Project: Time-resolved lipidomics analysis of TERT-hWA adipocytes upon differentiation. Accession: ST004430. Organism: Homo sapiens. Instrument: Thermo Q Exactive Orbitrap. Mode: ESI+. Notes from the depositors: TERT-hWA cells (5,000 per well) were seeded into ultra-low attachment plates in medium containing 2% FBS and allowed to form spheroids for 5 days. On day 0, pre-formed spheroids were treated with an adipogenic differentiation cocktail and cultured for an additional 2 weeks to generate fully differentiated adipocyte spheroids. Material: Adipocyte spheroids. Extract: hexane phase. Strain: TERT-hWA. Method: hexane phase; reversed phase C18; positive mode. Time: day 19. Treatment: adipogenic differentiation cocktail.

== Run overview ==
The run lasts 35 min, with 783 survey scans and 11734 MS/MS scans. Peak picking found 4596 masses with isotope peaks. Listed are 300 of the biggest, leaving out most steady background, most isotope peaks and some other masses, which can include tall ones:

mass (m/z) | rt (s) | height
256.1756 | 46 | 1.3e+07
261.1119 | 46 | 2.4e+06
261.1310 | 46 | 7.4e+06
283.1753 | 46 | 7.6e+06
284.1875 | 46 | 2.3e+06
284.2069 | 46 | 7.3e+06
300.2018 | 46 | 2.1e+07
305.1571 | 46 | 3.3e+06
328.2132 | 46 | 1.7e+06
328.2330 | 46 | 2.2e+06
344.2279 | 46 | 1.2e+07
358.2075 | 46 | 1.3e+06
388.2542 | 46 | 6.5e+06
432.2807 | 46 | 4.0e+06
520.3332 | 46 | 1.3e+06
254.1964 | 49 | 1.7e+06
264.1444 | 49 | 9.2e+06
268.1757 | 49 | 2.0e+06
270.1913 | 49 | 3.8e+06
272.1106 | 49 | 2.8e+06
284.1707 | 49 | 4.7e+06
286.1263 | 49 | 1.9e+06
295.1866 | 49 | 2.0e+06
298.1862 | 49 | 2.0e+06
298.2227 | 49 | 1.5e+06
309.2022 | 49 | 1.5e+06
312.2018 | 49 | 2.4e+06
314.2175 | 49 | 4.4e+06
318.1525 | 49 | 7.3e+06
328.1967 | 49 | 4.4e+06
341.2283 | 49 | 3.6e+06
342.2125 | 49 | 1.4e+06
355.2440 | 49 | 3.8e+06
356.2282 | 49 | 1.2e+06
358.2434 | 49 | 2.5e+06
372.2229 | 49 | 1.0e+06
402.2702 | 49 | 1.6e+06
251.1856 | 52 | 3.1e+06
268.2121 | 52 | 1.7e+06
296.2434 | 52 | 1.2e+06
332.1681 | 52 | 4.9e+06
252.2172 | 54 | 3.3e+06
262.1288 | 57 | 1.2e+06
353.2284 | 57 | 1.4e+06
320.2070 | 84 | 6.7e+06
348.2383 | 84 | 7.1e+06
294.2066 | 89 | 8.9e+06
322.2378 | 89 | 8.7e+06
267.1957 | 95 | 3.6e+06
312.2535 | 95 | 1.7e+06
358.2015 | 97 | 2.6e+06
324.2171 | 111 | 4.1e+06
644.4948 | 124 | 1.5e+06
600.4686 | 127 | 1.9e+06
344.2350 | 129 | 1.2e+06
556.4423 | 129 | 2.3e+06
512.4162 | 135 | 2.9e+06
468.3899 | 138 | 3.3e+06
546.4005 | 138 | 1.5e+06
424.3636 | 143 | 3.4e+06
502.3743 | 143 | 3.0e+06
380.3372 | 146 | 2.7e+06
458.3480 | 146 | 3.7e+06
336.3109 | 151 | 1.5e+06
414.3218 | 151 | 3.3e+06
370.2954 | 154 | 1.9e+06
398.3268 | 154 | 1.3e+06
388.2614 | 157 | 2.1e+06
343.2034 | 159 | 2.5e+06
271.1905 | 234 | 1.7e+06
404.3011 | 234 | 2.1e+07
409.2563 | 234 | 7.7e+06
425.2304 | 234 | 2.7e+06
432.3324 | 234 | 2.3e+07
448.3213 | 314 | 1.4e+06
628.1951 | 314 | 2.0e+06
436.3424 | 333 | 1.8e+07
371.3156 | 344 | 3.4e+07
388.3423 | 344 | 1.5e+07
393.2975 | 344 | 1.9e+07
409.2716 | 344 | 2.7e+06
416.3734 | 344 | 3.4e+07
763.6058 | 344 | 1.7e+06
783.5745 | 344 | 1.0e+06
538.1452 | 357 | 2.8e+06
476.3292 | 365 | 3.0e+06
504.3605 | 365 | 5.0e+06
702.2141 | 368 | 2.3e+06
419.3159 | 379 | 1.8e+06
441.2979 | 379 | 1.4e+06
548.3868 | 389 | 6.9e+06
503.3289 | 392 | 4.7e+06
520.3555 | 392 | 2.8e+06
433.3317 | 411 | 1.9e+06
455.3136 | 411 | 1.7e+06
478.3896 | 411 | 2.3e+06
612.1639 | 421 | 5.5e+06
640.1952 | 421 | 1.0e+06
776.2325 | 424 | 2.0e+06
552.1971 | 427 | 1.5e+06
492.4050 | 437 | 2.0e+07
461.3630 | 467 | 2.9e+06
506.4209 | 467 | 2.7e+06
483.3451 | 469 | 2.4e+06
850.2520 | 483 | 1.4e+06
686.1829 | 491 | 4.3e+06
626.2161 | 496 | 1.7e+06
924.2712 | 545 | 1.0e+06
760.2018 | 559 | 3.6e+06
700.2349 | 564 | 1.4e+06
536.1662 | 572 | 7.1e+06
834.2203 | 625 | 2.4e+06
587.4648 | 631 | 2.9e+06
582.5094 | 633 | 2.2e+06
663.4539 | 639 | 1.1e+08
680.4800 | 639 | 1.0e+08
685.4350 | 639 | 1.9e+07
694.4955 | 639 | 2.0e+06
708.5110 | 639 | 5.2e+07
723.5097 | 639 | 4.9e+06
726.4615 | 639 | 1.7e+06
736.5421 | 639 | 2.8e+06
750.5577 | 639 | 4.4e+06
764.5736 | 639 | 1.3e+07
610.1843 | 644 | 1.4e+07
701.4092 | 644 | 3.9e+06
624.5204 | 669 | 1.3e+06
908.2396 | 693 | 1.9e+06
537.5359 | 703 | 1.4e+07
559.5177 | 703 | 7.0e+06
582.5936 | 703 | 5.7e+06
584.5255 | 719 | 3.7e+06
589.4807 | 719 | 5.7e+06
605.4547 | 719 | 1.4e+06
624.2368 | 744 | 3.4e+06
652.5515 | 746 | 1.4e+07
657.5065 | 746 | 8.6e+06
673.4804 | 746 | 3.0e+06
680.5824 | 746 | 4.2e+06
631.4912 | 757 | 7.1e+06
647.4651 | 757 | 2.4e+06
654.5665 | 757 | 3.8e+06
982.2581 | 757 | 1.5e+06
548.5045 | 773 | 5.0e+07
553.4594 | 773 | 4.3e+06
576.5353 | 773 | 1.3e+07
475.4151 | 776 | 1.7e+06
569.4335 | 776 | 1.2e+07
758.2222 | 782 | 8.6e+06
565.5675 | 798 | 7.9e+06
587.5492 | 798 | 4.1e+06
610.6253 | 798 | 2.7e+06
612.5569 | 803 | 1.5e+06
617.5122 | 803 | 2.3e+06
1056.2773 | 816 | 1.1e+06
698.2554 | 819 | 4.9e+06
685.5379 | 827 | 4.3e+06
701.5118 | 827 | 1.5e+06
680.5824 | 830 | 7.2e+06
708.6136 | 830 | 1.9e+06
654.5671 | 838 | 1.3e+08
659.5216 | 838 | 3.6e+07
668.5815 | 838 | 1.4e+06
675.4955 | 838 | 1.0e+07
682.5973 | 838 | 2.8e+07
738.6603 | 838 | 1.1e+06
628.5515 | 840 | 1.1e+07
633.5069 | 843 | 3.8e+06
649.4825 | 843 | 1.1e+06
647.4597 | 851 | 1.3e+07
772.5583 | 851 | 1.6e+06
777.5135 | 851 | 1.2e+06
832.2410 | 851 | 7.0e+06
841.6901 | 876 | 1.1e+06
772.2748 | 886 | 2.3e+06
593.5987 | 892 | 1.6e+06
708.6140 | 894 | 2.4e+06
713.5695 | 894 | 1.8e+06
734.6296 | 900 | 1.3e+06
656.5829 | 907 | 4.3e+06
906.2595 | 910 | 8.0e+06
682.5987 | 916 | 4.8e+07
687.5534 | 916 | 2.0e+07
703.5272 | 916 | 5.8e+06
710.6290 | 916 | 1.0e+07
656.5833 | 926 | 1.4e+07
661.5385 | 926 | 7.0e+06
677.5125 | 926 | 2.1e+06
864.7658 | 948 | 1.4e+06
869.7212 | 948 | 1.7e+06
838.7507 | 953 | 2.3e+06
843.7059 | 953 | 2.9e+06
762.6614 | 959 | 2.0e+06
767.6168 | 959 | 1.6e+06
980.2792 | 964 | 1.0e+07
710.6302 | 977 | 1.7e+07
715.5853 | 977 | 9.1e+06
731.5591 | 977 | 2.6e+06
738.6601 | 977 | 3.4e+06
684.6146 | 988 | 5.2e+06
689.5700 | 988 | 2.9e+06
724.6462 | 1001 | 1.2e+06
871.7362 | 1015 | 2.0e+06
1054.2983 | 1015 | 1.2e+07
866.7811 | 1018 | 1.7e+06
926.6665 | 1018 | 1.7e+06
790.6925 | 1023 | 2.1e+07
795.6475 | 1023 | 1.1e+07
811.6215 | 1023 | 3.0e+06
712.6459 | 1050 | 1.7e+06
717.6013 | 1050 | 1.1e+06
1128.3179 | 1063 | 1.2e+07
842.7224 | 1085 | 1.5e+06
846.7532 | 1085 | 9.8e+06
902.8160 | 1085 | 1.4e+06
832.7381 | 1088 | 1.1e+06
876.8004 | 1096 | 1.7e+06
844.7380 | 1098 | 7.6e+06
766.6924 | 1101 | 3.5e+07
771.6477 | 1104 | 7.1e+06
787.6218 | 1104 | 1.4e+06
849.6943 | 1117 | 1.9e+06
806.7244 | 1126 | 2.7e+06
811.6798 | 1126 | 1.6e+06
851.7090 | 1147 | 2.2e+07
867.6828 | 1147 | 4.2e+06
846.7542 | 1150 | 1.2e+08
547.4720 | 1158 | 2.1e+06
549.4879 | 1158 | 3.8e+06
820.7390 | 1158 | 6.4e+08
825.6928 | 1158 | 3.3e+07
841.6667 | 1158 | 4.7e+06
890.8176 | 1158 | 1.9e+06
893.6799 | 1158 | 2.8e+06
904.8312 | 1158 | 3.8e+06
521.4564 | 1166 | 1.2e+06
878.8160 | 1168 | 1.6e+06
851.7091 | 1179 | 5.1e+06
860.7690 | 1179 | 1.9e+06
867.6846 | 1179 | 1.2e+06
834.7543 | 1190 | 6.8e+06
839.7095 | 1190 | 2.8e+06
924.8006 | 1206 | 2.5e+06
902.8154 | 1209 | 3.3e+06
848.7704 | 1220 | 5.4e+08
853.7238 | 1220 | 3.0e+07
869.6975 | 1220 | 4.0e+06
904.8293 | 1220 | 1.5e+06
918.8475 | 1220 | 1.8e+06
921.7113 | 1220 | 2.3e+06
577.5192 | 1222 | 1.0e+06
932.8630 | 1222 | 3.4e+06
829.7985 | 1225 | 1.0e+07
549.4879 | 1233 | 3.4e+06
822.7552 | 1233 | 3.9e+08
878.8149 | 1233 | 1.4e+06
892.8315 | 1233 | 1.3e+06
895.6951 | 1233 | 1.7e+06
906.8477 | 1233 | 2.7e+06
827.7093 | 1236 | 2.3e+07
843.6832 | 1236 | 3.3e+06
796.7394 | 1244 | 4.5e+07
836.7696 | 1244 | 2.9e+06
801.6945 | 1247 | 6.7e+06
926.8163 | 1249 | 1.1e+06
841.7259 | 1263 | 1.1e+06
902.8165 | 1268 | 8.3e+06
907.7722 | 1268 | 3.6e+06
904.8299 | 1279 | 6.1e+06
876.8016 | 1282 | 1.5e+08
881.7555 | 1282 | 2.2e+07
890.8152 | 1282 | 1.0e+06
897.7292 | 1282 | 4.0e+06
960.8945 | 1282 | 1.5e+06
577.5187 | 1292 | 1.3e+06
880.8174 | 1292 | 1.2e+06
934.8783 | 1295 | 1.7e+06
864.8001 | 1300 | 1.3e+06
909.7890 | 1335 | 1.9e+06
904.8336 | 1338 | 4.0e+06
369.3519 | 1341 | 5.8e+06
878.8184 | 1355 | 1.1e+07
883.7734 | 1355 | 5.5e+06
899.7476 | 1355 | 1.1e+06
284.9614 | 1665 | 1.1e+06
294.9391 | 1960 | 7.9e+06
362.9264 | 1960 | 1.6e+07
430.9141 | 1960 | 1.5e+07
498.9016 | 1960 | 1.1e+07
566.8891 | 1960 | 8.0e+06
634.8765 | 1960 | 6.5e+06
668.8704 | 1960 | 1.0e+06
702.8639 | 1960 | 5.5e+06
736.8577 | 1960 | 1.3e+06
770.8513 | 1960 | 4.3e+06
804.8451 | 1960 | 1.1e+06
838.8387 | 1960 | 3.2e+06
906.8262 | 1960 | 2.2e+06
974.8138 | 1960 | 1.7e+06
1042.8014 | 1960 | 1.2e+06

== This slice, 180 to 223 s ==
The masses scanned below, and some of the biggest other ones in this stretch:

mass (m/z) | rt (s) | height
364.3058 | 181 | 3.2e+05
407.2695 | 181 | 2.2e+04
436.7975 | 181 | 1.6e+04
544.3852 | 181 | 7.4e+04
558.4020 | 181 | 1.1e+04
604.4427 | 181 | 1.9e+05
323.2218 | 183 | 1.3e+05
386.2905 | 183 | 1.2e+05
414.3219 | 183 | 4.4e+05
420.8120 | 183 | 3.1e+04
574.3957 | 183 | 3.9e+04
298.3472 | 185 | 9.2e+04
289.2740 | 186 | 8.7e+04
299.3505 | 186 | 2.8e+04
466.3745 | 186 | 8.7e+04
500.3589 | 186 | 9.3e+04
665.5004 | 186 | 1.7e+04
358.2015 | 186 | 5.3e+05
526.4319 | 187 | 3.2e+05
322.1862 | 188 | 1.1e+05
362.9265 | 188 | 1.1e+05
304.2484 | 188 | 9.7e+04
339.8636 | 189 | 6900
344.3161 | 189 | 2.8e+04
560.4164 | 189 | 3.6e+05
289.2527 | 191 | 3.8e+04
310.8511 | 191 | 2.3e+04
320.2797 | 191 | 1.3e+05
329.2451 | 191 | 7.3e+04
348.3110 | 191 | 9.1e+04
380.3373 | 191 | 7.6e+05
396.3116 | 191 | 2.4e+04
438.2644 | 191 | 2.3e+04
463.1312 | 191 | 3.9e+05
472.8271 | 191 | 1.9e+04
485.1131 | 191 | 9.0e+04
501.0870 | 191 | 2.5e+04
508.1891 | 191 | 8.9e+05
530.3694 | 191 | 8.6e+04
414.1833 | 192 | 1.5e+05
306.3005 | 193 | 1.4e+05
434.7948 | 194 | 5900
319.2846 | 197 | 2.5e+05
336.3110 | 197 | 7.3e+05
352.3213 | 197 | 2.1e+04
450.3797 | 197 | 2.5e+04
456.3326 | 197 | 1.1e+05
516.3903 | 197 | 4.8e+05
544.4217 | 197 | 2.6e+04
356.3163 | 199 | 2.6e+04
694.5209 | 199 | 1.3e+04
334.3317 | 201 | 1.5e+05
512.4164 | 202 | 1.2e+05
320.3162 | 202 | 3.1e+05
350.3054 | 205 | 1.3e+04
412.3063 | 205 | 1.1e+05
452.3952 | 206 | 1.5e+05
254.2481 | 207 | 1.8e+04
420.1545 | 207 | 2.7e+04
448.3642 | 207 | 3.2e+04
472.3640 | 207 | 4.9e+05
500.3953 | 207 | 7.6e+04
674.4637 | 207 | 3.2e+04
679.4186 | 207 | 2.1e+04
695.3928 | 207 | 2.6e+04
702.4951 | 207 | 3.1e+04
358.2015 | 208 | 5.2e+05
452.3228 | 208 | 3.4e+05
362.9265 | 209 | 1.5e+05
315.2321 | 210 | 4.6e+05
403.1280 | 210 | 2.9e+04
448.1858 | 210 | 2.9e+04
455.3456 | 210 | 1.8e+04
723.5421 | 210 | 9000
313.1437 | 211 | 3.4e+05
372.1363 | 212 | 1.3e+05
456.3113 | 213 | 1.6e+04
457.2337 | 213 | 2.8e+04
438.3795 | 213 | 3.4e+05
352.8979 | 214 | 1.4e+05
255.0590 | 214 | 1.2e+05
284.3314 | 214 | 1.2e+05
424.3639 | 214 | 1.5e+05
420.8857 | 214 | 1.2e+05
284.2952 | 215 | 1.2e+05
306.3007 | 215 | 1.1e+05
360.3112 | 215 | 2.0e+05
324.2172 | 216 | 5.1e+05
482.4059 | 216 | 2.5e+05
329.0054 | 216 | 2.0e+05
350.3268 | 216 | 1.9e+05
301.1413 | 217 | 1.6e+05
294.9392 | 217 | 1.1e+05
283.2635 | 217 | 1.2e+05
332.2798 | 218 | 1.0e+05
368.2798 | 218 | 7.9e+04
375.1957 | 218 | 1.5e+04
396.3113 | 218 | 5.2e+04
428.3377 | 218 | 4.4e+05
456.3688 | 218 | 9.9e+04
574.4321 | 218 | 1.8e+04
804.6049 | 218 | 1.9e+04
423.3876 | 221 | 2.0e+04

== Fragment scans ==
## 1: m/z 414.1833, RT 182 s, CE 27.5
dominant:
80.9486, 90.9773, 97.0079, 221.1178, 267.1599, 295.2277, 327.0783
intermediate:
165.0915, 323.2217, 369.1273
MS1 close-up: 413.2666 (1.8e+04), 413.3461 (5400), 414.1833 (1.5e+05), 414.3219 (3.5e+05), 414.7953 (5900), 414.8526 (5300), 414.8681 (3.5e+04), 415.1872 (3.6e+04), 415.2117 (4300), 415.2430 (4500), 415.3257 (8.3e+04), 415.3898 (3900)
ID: Neutral losses: C2H7N to 369.1273. The spectrum may be mixed.

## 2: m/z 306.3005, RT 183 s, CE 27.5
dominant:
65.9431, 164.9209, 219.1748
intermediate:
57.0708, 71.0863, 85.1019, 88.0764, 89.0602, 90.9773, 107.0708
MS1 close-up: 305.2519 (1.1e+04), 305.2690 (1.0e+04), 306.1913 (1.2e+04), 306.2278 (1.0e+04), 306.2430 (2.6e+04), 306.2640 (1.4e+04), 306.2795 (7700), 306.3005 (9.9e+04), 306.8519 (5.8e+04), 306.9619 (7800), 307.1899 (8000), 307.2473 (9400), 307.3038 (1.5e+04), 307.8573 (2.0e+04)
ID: Best ion formula, uncertain: C17H40NO3+. This scan alone may not settle the call. Some main peaks are unassigned, so the spectrum may be mixed.

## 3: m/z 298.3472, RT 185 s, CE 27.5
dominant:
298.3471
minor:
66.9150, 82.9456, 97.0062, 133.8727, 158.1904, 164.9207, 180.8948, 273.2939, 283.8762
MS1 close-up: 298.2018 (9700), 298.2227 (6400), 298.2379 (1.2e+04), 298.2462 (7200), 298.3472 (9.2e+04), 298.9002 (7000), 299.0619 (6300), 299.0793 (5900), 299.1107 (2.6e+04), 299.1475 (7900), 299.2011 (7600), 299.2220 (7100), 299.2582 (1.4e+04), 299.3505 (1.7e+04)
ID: Best ion formula, uncertain: C20H44N+.

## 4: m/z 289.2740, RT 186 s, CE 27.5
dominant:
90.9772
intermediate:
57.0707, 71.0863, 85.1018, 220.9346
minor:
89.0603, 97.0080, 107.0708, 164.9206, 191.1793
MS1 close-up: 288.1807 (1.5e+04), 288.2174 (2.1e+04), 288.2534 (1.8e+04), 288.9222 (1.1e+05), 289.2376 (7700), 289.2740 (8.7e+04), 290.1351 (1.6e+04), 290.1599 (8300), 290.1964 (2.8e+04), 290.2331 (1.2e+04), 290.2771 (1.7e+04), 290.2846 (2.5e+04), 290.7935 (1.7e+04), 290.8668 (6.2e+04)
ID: C17H37O3+; most likely C17H36O3 as [M+H]+. No structure assigned. Some main peaks are unassigned, so the spectrum may be mixed. The spectrum may be mixed.

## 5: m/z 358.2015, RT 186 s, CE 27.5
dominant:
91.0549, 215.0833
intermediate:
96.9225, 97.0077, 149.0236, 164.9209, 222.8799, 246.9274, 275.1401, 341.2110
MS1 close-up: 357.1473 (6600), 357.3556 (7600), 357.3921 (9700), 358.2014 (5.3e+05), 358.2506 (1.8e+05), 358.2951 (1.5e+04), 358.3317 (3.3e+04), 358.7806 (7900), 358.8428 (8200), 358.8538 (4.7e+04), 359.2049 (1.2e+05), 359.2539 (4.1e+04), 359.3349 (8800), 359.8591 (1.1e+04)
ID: Best ion formula, uncertain: C21H28NO4+. The call may need more than this one scan. Some main peaks are unassigned, so the spectrum may be mixed.

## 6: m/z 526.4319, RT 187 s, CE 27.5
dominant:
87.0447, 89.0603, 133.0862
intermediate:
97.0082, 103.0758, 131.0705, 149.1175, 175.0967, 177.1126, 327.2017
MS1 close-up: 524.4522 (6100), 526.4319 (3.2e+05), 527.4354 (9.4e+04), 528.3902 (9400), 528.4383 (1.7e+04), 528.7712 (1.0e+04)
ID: C27H60NO8+; most likely C27H56O8 as [M+NH4]+. No structure assigned. Estimated probability 0.86. Class: Organooxygen compounds.
Fragment ions: 327.2017 = C14H31O8+; 175.0967 = C8H15O4+; 149.1175 = C7H17O3+; 131.0705 = C6H11O3+; 103.0758 = C5H11O2+; 87.0447 = C4H7O2+
Chance of each structure for C27H56O8 [M+NH4]+: CCCCCCCCCCCCCOCCOCCOCCOCCOCCOCCOCCO 0.26; CC(C)CCCCCCCCCCOCCOCCOCCOCCOCCOCCOCCO 0.07; CCCCCCCCCCCC(C)OCCOCCOCCOCCOCCOCCOCCO (in silico) 0.04; other 0.63

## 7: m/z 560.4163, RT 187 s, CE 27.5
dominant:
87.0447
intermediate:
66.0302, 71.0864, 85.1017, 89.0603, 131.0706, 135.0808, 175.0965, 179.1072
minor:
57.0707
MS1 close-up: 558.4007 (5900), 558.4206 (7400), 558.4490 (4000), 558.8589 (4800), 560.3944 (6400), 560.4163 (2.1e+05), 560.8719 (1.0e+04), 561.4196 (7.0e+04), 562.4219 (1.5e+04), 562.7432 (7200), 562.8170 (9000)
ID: Best ion formula, uncertain: C30H58NO8+. Estimated probability 0.66.
Fragment ions: 179.1072 = C11H15O2+; 175.0965 = C8H15O4+; 135.0808 = C9H11O+; 131.0706 = C6H11O3+; 87.0447 = C4H7O2+; 85.1017 = C6H13+; 71.0864 = C5H11+; 57.0707 = C4H9+

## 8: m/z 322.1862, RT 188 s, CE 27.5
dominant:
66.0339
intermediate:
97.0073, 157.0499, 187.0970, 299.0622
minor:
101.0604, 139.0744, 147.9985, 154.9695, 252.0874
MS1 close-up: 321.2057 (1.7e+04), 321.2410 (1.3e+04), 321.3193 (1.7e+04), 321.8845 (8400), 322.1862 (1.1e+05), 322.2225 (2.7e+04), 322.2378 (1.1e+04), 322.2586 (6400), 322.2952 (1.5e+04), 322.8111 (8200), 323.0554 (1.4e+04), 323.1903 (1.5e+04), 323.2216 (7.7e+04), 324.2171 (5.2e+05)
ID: Small ions: 101.0604 C5H9O2+, 66.0339 C4H4N+.

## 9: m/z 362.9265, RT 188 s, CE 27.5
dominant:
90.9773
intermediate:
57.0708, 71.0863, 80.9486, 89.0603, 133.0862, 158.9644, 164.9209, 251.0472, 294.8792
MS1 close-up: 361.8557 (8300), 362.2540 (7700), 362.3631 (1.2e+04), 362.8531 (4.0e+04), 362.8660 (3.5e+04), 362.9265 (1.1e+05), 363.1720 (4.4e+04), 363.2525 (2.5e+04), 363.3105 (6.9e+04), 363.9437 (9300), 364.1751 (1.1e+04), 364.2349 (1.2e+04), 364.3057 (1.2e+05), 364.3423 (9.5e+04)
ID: Reads as salt cluster ion. This scan alone may not settle the call. Estimated probability 0.92. The spectrum may be mixed.

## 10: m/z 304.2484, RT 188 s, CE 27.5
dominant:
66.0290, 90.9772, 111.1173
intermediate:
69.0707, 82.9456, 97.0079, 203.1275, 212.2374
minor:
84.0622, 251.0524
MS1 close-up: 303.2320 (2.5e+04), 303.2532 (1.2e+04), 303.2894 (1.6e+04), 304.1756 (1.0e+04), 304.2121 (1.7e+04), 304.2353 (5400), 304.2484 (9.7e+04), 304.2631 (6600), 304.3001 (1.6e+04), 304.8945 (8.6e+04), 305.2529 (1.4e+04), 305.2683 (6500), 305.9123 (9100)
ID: Composition C16H34NO4+; not identified further. This scan alone may not settle the call.

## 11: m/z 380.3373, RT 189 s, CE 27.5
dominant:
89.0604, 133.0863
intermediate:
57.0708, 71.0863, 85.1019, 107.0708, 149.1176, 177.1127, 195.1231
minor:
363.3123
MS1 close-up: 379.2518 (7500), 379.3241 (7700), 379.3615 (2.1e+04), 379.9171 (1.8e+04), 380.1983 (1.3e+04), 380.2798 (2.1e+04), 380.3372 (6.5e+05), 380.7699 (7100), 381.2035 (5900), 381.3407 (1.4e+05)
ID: Likely 3,6,9,12-Tetraoxatetracosan-1-ol, CCCCCCCCCCCCOCCOCCOCCOCCO or a close isomer (C20H42O5, [M+NH4]+). Estimated probability 0.78. Class: Organooxygen compounds.
Fragment ions: 363.3123 = C20H43O5+ loss of NH3; 195.1231 = C8H19O5+; 149.1176 = C7H17O3+; 107.0708 = C4H11O3+; 85.1019 = C6H13+; 71.0863 = C5H11+; 57.0708 = C4H9+

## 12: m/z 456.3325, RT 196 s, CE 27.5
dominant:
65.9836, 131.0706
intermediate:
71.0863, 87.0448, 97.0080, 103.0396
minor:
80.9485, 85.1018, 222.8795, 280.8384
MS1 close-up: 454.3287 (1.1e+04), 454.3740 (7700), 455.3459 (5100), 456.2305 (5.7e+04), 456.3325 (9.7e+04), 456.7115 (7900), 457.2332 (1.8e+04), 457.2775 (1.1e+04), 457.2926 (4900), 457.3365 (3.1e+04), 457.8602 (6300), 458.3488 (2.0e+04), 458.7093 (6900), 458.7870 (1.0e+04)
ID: Best ion formula, uncertain: C25H46NO6+. Estimated probability 0.82.
Fragment ions: 131.0706 = C6H11O3+; 103.0396 = C4H7O3+; 87.0448 = C4H7O2+; 85.1018 = C6H13+; 71.0863 = C5H11+

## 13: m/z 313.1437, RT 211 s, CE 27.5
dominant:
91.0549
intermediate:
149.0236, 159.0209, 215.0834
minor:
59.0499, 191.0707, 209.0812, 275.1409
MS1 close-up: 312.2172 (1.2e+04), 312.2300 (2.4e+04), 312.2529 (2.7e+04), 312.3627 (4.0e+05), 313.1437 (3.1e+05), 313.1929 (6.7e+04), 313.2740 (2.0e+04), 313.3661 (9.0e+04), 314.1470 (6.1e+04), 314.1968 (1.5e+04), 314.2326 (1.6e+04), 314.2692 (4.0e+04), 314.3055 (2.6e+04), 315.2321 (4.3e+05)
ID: Likely Benzyl butyl phthalate, CCCCOC(=O)c1ccccc1C(=O)OCc1ccccc1 or a close isomer (C19H20O4, [M+H]+). Estimated probability 0.83. Class: Benzene and substituted derivatives.
Fragment ions: 209.0812 = C11H13O4+; 191.0707 = C11H11O3+; 149.0236 = C8H5O3+; 91.0549 = C7H7+; 59.0499 = C3H7O+

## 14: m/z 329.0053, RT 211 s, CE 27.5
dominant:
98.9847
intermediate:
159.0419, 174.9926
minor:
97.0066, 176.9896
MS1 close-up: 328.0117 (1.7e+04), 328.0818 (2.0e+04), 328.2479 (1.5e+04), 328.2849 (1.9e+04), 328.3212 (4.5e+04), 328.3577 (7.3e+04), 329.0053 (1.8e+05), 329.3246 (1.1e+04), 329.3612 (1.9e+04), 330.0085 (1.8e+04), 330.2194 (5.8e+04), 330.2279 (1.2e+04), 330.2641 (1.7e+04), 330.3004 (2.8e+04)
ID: Best ion formula, uncertain: C9H19Cl3O4P+. The selected precursor is its M+2 isotope peak.

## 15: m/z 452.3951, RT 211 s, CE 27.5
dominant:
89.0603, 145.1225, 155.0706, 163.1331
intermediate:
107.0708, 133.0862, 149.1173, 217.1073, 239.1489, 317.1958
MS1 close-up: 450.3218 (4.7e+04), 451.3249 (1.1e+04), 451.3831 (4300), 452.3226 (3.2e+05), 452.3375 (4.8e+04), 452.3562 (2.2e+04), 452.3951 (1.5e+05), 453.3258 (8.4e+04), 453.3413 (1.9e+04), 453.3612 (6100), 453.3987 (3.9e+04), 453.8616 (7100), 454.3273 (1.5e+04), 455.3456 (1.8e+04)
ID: C24H54NO6+; most likely C24H50O6 as [M+NH4]+. No structure assigned. Estimated probability 0.78. The spectrum may be mixed.
Fragment ions: 163.1331 = C8H19O3+; 155.0706 = C8H11O3+; 149.1173 = C7H17O3+; 145.1225 = C8H17O2+; 107.0708 = C4H11O3+
Chance of each structure for C24H50O6 [M+NH4]+: CCCCCCCCCCCCCCOCCOCCOCCOCCOCCO 0.19; CCCCCCCCCCOCCOCCOCCOCCOCCOCCCC 0.09; other 0.72

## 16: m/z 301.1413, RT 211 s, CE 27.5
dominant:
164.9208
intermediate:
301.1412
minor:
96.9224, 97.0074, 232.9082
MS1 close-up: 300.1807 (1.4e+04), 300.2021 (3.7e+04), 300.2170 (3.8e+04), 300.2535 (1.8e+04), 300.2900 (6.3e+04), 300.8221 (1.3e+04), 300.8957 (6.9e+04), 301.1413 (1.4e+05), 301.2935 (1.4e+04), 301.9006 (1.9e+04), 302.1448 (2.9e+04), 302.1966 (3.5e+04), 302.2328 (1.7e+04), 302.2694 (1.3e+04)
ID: Composition C16H22NaO4+; not identified further. Another ion of the same compound would help confirm this. Some main peaks are unassigned, so the spectrum may be mixed.

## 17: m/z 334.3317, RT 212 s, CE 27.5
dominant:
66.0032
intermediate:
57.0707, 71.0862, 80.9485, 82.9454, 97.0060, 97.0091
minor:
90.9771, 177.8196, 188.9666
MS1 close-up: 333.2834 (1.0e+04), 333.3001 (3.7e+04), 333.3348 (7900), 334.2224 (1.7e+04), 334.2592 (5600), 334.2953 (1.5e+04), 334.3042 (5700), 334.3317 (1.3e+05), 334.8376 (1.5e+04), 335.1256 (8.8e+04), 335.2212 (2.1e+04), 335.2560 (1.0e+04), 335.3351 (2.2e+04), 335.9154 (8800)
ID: Best ion formula, uncertain: C19H44NO3+. This scan alone may not settle the call. Some main peaks are unassigned, so the spectrum may be mixed.

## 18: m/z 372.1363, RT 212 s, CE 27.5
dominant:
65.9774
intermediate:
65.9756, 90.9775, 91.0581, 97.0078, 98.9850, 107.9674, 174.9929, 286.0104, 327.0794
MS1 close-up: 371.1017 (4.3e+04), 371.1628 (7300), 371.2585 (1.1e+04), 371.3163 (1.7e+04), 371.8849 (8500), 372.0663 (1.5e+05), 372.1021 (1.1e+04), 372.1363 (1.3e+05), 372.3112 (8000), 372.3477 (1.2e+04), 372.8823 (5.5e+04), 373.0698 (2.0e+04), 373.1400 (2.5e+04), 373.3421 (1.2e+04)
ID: Unknown. The spectrum may be mixed.

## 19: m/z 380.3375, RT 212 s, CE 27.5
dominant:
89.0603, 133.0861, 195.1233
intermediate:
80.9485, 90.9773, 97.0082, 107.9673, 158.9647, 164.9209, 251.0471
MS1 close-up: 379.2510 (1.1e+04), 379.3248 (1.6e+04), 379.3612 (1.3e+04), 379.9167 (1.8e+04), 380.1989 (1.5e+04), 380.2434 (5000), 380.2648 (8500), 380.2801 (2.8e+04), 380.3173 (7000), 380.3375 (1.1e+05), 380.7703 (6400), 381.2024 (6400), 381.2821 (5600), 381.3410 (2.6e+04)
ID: Tentatively 3,6,9,12-Tetraoxatetracosan-1-ol, CCCCCCCCCCCCOCCOCCOCCOCCO or a related isomer (C20H42O5, [M+NH4]+). This scan alone may not settle the call. Estimated probability 0.59.
Fragment ions: 195.1233 = C8H19O5+

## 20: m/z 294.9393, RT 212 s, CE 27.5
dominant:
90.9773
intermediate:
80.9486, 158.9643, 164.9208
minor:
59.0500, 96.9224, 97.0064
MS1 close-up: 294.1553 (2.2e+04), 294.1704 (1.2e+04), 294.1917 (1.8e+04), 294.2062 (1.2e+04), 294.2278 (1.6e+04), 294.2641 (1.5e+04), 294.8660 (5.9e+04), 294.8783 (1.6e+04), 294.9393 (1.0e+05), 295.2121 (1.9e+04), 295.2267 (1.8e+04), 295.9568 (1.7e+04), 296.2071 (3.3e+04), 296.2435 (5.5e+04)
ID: Reads as salt cluster ion. Estimated probability 0.80. The spectrum may be mixed.

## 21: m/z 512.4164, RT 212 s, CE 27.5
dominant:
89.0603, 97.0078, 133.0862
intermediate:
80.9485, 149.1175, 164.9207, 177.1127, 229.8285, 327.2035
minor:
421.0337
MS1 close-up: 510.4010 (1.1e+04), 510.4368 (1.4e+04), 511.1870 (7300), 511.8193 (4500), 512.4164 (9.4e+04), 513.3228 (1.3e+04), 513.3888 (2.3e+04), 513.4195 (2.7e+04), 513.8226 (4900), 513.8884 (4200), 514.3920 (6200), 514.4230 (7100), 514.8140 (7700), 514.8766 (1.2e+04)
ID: C26H58NO8+; most likely C26H54O8 as [M+NH4]+. No structure assigned. Estimated probability 0.90. Class: Organooxygen compounds.
Fragment ions: 327.2035 = C14H31O8+; 177.1127 = C8H17O4+; 149.1175 = C7H17O3+; 133.0862 = C6H13O3+; 89.0603 = C4H9O2+
Chance of each structure for C26H54O8 [M+NH4]+: Dodecylheptaglycol, CCCCCCCCCCCCOCCOCCOCCOCCOCCOCCOCCO 0.32; CCCCCCCCCCC(C)OCCOCCOCCOCCOCCOCCOCCO (in silico) 0.04; other 0.64

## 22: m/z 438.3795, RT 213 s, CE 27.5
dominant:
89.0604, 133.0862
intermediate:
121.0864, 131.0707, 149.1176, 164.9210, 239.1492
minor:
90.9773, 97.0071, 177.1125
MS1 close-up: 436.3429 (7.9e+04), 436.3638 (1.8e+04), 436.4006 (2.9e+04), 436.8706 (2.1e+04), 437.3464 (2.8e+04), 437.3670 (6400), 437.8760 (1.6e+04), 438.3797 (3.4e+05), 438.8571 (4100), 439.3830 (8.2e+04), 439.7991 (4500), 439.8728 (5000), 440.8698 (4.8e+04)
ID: C23H52NO6+; most likely C23H48O6 as [M+NH4]+. No structure assigned. Estimated probability 0.86.
Fragment ions: 239.1492 = C10H23O6+; 149.1176 = C7H17O3+; 131.0707 = C6H11O3+; 121.0864 = C5H13O3+
Chance of each structure for C23H48O6 [M+NH4]+: 2-[2-[2-[2-(2-tridecoxyethoxy)ethoxy]ethoxy]ethoxy]ethanol, CCCCCCCCCCCCCOCCOCCOCCOCCOCCO 0.13; CCCCCCCCCCCC(C)OCCOCCOCCOCCOCCO (in silico) 0.08; CCCCCCCC(CCCCC)OCCOCCOCCOCCOCCO 0.03; other 0.76

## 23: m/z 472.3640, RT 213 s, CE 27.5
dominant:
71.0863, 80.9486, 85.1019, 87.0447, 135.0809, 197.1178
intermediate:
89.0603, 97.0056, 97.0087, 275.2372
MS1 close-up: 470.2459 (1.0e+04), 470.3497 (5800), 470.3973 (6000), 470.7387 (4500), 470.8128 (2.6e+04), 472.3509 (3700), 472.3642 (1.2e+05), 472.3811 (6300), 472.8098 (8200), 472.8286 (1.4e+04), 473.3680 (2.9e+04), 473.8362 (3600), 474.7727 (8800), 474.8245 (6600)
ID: Ranked ion formulas (unconfirmed): C26H50NO6+ 0.73. Assuming C26H50NO6+: assigned product ions: 197.1178 C11H17O3+, 135.0809 C9H11O+, 87.0447 C4H7O2+, 85.1019 C6H13+, 71.0863 C5H11+.

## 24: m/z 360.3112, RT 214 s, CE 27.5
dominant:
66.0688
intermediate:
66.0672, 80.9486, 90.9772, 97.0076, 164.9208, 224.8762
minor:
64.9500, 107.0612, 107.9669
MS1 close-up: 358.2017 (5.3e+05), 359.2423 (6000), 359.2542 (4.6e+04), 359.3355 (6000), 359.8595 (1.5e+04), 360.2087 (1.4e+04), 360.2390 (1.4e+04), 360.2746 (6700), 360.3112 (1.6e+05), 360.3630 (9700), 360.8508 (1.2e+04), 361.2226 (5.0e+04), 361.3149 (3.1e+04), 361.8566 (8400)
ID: Best ion formula, uncertain: C20H42NO4+. Another ion of the same compound would help confirm this.

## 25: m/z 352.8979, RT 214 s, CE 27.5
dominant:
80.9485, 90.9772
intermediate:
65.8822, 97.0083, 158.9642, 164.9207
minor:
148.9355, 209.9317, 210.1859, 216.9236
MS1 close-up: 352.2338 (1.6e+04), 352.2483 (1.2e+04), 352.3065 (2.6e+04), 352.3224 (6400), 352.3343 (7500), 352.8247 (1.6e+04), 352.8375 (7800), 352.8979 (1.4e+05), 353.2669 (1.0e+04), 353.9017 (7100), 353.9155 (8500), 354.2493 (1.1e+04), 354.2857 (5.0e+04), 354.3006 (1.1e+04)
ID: Reads as inorganic or metal-containing ion. Estimated probability 0.80.

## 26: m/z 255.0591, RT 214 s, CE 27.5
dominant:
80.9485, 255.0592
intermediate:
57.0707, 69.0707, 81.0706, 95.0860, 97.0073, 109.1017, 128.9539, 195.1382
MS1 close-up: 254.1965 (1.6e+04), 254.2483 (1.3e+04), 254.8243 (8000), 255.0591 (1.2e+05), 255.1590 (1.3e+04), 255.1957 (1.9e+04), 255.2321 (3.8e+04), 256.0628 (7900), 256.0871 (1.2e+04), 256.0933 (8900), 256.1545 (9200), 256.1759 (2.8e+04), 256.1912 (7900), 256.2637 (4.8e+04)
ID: Unassigned.

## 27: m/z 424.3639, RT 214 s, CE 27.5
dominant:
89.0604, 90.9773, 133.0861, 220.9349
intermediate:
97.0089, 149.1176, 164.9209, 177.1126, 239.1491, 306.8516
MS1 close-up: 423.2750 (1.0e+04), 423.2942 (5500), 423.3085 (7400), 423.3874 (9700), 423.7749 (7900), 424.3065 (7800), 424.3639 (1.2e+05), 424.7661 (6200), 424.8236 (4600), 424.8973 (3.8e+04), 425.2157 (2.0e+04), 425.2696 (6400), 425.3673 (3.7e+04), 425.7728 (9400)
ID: Tentatively Laureth-5, CCCCCCCCCCCCOCCOCCOCCOCCOCCO or a related isomer (C22H46O6, [M+NH4]+). Estimated probability 0.59. Class: Organooxygen compounds.
Fragment ions: 239.1491 = C10H23O6+; 149.1176 = C7H17O3+

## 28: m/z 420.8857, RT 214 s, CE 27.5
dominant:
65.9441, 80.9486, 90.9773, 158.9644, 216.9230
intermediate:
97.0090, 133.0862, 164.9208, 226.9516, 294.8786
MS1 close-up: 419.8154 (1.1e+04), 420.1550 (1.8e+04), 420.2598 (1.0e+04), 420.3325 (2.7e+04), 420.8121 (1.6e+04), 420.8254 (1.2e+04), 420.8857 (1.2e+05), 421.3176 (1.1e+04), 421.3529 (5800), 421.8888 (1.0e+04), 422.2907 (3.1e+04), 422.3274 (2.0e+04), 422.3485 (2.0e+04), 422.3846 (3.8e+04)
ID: Reads as inorganic or metal-containing ion. Estimated probability 0.80.

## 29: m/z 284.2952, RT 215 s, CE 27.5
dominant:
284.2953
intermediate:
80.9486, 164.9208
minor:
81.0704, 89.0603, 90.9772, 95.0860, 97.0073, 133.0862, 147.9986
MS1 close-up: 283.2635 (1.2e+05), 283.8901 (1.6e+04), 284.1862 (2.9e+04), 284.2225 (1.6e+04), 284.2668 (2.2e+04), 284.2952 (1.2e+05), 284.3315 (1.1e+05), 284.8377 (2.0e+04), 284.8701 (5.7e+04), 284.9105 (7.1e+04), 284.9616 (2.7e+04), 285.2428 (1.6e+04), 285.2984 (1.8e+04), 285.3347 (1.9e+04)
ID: Best ion formula, uncertain: C18H38NO+. The call may need more than this one scan. The spectrum may be mixed.

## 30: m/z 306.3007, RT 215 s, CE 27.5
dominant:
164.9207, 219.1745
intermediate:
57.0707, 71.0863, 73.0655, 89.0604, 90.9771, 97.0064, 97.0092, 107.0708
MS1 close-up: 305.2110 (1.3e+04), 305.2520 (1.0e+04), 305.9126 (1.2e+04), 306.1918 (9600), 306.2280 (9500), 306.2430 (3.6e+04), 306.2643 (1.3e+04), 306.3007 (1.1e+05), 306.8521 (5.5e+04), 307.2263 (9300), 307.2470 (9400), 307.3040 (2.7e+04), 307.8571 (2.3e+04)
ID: C17H40NO3+; most likely C17H36O3 as [M+NH4]+. No structure assigned. Some main peaks are unassigned, so the spectrum may be mixed.

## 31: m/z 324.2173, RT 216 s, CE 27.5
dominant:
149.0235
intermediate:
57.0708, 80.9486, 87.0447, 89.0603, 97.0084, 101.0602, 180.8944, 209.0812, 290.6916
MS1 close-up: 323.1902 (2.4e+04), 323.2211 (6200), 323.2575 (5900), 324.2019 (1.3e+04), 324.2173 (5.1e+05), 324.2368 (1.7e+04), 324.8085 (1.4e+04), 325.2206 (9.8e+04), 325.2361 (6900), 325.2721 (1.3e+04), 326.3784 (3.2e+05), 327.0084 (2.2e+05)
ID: C18H30NO4+; most likely C18H26O4 as [M+NH4]+. No structure assigned. Estimated probability 0.81. Class: Benzene and substituted derivatives. This scan alone may not settle the call.
Fragment ions: 209.0812 = C11H13O4+; 149.0235 = C8H5O3+; 101.0602 = C5H9O2+; 87.0447 = C4H7O2+; 57.0708 = C4H9+

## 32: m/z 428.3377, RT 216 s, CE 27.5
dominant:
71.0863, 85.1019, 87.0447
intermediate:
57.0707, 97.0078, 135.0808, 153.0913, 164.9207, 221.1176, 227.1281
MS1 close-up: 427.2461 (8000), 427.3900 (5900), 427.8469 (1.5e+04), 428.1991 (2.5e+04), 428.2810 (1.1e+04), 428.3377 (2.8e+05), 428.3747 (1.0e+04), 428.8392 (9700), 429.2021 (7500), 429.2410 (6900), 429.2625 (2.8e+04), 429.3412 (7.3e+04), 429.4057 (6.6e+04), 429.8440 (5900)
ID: C24H46NO5+; most likely C24H42O5 as [M+NH4]+. No structure assigned. Estimated probability 0.75.
Fragment ions: 227.1281 = C12H19O4+; 221.1176 = C13H17O3+; 153.0913 = C9H13O2+; 135.0808 = C9H11O+; 87.0447 = C4H7O2+; 85.1019 = C6H13+; 71.0863 = C5H11+; 57.0707 = C4H9+

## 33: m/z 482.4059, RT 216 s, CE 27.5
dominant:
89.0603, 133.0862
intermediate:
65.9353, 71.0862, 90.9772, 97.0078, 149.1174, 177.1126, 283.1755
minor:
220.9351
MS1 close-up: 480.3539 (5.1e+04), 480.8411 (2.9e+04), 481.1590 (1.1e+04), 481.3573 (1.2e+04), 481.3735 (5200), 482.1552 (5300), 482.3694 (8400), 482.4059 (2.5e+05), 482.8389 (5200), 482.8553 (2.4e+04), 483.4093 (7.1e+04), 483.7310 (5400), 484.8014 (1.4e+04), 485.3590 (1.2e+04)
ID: C25H56NO7+; most likely C25H52O7 as [M+NH4]+. No structure assigned. Estimated probability 0.87.
Fragment ions: 283.1755 = C12H27O7+; 149.1174 = C7H17O3+; 71.0862 = C5H11+
Chance of each structure for C25H52O7 [M+NH4]+: CCCCCCCCCCCCCOCCOCCOCCOCCOCCOCCO 0.27; CCCCCCCCCCCC(C)OCCOCCOCCOCCOCCOCCO (in silico) 0.08; other 0.65

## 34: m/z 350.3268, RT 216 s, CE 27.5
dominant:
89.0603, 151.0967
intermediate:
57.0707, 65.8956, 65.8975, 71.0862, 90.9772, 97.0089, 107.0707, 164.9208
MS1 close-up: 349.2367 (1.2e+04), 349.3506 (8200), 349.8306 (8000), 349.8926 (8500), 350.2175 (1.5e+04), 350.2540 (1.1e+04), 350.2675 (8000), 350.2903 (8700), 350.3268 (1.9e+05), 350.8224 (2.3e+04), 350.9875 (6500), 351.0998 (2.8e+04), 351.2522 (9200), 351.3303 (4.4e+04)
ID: C19H44NO4+; most likely C19H40O4 as [M+NH4]+. No structure assigned. Estimated probability 0.89. Class: Organooxygen compounds.
Fragment ions: 151.0967 = C6H15O4+; 107.0707 = C4H11O3+; 71.0862 = C5H11+; 57.0707 = C4H9+
Chance of each structure for C19H40O4 [M+NH4]+: 2-[2-(2-tridecoxyethoxy)ethoxy]ethanol, CCCCCCCCCCCCCOCCOCCOCCO 0.49; 2-[2-(2-tridecan-2-yloxyethoxy)ethoxy]ethanol, CCCCCCCCCCCC(C)OCCOCCOCCO 0.05; other 0.46

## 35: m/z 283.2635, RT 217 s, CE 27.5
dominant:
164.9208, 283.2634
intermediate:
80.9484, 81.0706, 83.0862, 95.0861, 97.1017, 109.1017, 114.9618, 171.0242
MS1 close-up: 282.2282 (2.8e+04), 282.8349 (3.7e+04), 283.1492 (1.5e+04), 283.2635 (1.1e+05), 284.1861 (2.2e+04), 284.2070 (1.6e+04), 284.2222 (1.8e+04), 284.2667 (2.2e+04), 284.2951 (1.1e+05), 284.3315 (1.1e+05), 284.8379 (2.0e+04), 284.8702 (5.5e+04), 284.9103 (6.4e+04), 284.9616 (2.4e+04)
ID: C18H35O2+; most likely C18H34O2 as [M+H]+. No structure assigned. Estimated probability 0.89.
Fragment ions: 283.2634 = C18H35O2+ (precursor); 109.1017 = C8H13+; 97.1017 = C7H13+; 95.0861 = C7H11+; 83.0862 = C6H11+; 81.0706 = C6H9+

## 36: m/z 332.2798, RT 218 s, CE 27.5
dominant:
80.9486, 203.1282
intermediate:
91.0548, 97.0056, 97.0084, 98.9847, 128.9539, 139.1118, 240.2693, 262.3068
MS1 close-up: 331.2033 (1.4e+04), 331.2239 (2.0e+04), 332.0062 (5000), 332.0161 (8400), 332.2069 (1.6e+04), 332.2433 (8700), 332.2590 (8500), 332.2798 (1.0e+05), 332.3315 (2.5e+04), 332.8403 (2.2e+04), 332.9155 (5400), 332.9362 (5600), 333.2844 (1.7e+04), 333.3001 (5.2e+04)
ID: Composition C18H38NO4+; not identified further. This scan alone may not settle the call. Some main peaks are unassigned, so the spectrum may be mixed.

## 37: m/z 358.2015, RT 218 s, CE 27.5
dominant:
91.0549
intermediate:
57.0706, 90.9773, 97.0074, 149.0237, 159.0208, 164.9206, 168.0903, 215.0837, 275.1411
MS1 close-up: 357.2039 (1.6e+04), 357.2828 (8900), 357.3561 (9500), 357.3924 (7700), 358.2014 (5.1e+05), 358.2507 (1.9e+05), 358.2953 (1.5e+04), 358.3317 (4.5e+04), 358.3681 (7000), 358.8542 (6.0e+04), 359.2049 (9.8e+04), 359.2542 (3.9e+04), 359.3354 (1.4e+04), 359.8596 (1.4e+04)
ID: Best ion formula, uncertain: C21H28NO4+. The call may need more than this one scan. Some main peaks are unassigned, so the spectrum may be mixed.

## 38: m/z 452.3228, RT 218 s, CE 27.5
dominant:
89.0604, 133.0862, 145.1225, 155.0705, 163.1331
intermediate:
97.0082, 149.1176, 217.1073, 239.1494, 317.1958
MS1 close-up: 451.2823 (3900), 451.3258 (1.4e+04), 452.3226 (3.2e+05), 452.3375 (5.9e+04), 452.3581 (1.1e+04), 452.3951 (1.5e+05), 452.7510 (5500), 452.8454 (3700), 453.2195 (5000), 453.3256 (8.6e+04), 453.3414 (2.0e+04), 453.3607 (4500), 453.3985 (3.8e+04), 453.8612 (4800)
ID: Likely Bis[2-(2-butoxyethoxy)ethyl] hexandioate, CCCCOCCOCCOC(=O)CCCCC(=O)OCCOCCOCCCC (C22H42O8, [M+NH4]+). Estimated probability 0.72.
Fragment ions: 239.1494 = C10H23O6+; 217.1073 = C10H17O5+; 163.1331 = C8H19O3+ (*OCCOCCOCCCC); 155.0705 = C8H11O3+; 149.1176 = C7H17O3+; 145.1225 = C8H17O2+ (*CCOCCOCCCC); 133.0862 = C6H13O3+; 89.0604 = C4H9O2+
Chance of each structure for C22H42O8 [M+NH4]+: Bis[2-(2-butoxyethoxy)ethyl] hexandioate, CCCCOCCOCCOC(=O)CCCCC(=O)OCCOCCOCCCC 0.72; other 0.28

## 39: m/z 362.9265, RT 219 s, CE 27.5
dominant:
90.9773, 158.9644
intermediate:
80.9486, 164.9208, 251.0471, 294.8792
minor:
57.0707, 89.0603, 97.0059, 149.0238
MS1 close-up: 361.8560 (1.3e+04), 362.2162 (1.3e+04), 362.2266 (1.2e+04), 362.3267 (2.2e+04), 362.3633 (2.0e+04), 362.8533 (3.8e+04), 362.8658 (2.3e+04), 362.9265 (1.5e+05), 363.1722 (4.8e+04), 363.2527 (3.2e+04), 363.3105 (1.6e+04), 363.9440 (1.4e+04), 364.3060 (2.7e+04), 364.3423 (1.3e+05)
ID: Reads as salt cluster ion. Estimated probability 0.94. The spectrum may be mixed.

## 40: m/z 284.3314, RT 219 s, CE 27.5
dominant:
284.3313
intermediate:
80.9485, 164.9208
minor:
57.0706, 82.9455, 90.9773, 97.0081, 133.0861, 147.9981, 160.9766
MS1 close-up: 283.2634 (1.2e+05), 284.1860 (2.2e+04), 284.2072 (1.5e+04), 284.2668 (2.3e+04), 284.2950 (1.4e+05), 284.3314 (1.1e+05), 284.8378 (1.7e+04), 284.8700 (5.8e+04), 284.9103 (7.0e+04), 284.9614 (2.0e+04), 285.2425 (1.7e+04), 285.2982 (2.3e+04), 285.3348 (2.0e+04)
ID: Small ions: 57.0706 C4H9+. The spectrum may be mixed.

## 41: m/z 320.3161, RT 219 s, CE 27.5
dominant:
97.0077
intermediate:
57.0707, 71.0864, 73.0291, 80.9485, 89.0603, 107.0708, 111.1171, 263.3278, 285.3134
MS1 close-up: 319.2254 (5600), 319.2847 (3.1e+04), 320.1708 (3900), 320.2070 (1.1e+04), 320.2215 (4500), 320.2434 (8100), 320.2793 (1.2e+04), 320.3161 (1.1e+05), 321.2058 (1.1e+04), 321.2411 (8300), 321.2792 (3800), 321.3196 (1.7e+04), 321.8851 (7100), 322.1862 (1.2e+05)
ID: Best ion formula, uncertain: C18H42NO3+. This scan alone may not settle the call.

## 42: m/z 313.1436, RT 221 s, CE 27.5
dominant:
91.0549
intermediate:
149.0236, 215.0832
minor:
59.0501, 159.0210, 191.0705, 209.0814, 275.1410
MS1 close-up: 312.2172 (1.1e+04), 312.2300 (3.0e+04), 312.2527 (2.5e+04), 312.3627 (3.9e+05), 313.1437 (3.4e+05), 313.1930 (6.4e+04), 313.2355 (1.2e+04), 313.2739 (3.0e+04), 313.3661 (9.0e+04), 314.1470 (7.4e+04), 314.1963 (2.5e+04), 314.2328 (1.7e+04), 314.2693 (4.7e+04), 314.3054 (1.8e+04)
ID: Likely Benzyl butyl phthalate, CCCCOC(=O)c1ccccc1C(=O)OCc1ccccc1 or a close isomer (C19H20O4, [M+H]+). Estimated probability 0.83. Class: Benzene and substituted derivatives.
Fragment ions: 209.0814 = C11H13O4+; 191.0705 = C11H11O3+; 149.0236 = C8H5O3+; 91.0549 = C7H7+; 59.0501 = C3H7O+

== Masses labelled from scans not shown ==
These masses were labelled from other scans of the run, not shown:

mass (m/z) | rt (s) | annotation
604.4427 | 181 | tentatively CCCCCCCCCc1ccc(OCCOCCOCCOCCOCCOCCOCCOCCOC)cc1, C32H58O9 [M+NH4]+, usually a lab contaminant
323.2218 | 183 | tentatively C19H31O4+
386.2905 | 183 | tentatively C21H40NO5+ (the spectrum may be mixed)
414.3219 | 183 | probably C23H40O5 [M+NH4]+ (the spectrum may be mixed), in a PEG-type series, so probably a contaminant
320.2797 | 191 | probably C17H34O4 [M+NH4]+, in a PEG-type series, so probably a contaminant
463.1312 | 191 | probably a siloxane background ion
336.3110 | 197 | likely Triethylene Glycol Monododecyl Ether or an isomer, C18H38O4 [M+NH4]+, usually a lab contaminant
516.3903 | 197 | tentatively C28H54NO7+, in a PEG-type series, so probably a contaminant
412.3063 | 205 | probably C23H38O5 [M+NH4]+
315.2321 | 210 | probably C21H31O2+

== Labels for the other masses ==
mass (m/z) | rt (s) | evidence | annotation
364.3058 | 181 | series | likely an ethoxylated polymer, in a series with steps of C2H4O
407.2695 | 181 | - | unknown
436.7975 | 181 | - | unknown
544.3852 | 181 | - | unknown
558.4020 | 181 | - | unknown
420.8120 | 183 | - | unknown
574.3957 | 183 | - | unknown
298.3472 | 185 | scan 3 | tentatively C20H44N+
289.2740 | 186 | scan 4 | probably C17H36O3 [M+H]+ (the spectrum may be mixed)
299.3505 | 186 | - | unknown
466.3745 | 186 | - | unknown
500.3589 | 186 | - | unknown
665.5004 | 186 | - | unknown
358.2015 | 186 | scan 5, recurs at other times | tentatively C21H28NO4+ (the spectrum may be mixed) (perhaps background, or a peak's tail)
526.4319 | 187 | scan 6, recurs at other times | probably C27H56O8 [M+NH4]+ (perhaps background, or a peak's tail)
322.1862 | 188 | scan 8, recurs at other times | unknown (perhaps background, or a peak's tail)
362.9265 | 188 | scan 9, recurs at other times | probably a salt cluster ion (perhaps background, or a peak's tail)
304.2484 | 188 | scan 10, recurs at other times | probably C16H34NO4+ (perhaps background, or a peak's tail)
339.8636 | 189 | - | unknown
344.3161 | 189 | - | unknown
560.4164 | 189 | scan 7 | tentatively C30H58NO8+, in a PEG-type series, so probably a contaminant
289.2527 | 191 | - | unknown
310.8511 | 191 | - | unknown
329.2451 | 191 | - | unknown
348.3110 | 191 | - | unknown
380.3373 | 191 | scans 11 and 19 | likely 3,6,9,12-Tetraoxatetracosan-1-ol or an isomer, C20H42O5 [M+NH4]+, usually a lab contaminant
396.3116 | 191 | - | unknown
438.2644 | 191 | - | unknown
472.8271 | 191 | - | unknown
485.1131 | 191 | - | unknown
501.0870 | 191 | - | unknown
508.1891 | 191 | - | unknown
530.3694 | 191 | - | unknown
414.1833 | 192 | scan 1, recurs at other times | unknown (perhaps background, or a peak's tail)
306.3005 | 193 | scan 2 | tentatively C17H40NO3+ (the spectrum may be mixed)
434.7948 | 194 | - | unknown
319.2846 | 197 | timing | probably [M+H]+ of the molecule that gives 336.3110 (likely Triethylene Glycol Monododecyl Ether or an isomer), usually a lab contaminant
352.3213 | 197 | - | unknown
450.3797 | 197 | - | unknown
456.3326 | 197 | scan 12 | tentatively C25H46NO6+
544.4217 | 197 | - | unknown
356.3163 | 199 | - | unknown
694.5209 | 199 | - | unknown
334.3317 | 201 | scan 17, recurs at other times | tentatively C19H44NO3+ (the spectrum may be mixed) (perhaps background, or a peak's tail)
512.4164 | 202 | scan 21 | probably C26H54O8 [M+NH4]+
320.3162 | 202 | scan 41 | tentatively C18H42NO3+
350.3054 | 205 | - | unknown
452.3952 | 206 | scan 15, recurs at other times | probably C24H50O6 [M+NH4]+ (the spectrum may be mixed) (perhaps background, or a peak's tail)
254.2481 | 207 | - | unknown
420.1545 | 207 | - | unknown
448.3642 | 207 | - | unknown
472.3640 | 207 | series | likely an ethoxylated polymer, in a series with steps of C2H4O
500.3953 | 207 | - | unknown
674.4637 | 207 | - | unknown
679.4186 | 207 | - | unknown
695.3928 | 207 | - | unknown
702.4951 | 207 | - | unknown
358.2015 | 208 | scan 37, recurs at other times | tentatively C21H28NO4+ (the spectrum may be mixed) (perhaps background, or a peak's tail)
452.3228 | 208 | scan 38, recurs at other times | likely Bis[2-(2-butoxyethoxy)ethyl] hexandioate, C22H42O8 [M+NH4]+, usually a lab contaminant (perhaps background, or a peak's tail)
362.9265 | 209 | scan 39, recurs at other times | probably a salt cluster ion (perhaps background, or a peak's tail)
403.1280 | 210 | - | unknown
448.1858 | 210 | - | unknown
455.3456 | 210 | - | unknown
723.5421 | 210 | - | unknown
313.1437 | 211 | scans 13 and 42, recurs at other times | likely Benzyl butyl phthalate or an isomer, C19H20O4 [M+H]+, usually a lab contaminant (perhaps background, or a peak's tail)
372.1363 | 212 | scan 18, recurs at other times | unknown (perhaps background, or a peak's tail)
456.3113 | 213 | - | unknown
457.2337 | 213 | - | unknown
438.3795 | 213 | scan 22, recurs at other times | probably C23H48O6 [M+NH4]+ (perhaps background, or a peak's tail)
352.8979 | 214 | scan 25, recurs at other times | probably an inorganic or metal-containing ion (perhaps background, or a peak's tail)
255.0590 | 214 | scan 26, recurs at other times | unknown (perhaps background, or a peak's tail)
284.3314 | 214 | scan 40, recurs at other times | unknown (perhaps background, or a peak's tail)
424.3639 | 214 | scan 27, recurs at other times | tentatively Laureth-5 or an isomer, C22H46O6 [M+NH4]+, usually a lab contaminant (perhaps background, or a peak's tail)
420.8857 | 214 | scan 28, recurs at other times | probably an inorganic or metal-containing ion (perhaps background, or a peak's tail)
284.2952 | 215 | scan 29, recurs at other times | tentatively C18H38NO+ (the spectrum may be mixed) (perhaps background, or a peak's tail)
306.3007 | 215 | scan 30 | probably C17H36O3 [M+NH4]+ (the spectrum may be mixed)
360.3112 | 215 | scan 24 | tentatively C20H42NO4+
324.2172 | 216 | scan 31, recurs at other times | probably C18H26O4 [M+NH4]+ (perhaps background, or a peak's tail)
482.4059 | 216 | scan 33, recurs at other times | probably C25H52O7 [M+NH4]+ (perhaps background, or a peak's tail)
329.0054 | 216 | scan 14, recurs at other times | perhaps an isotope peak of C9H19Cl3O4P+ (perhaps background, or a peak's tail)
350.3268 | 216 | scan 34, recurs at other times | probably C19H40O4 [M+NH4]+ (perhaps background, or a peak's tail)
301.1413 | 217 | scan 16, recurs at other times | probably C16H22NaO4+ (the spectrum may be mixed) (perhaps background, or a peak's tail)
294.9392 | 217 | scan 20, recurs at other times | probably a salt cluster ion (perhaps background, or a peak's tail)
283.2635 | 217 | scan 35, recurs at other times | probably C18H34O2 [M+H]+ (perhaps background, or a peak's tail)
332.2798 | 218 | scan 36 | probably C18H38NO4+ (the spectrum may be mixed)
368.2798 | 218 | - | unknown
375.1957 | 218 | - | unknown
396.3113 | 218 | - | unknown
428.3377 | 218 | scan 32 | probably C24H42O5 [M+NH4]+, in a PEG-type series, so probably a contaminant
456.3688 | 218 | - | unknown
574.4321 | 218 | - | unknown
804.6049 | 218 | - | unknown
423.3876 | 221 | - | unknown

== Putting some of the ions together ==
- At 197 s, 2 masses probably come from one molecule, likely Triethylene Glycol Monododecyl Ether or an isomer (C18H38O4), usually a lab contaminant: 336.3110 [M+NH4]+ and 319.2846 [M+H]+.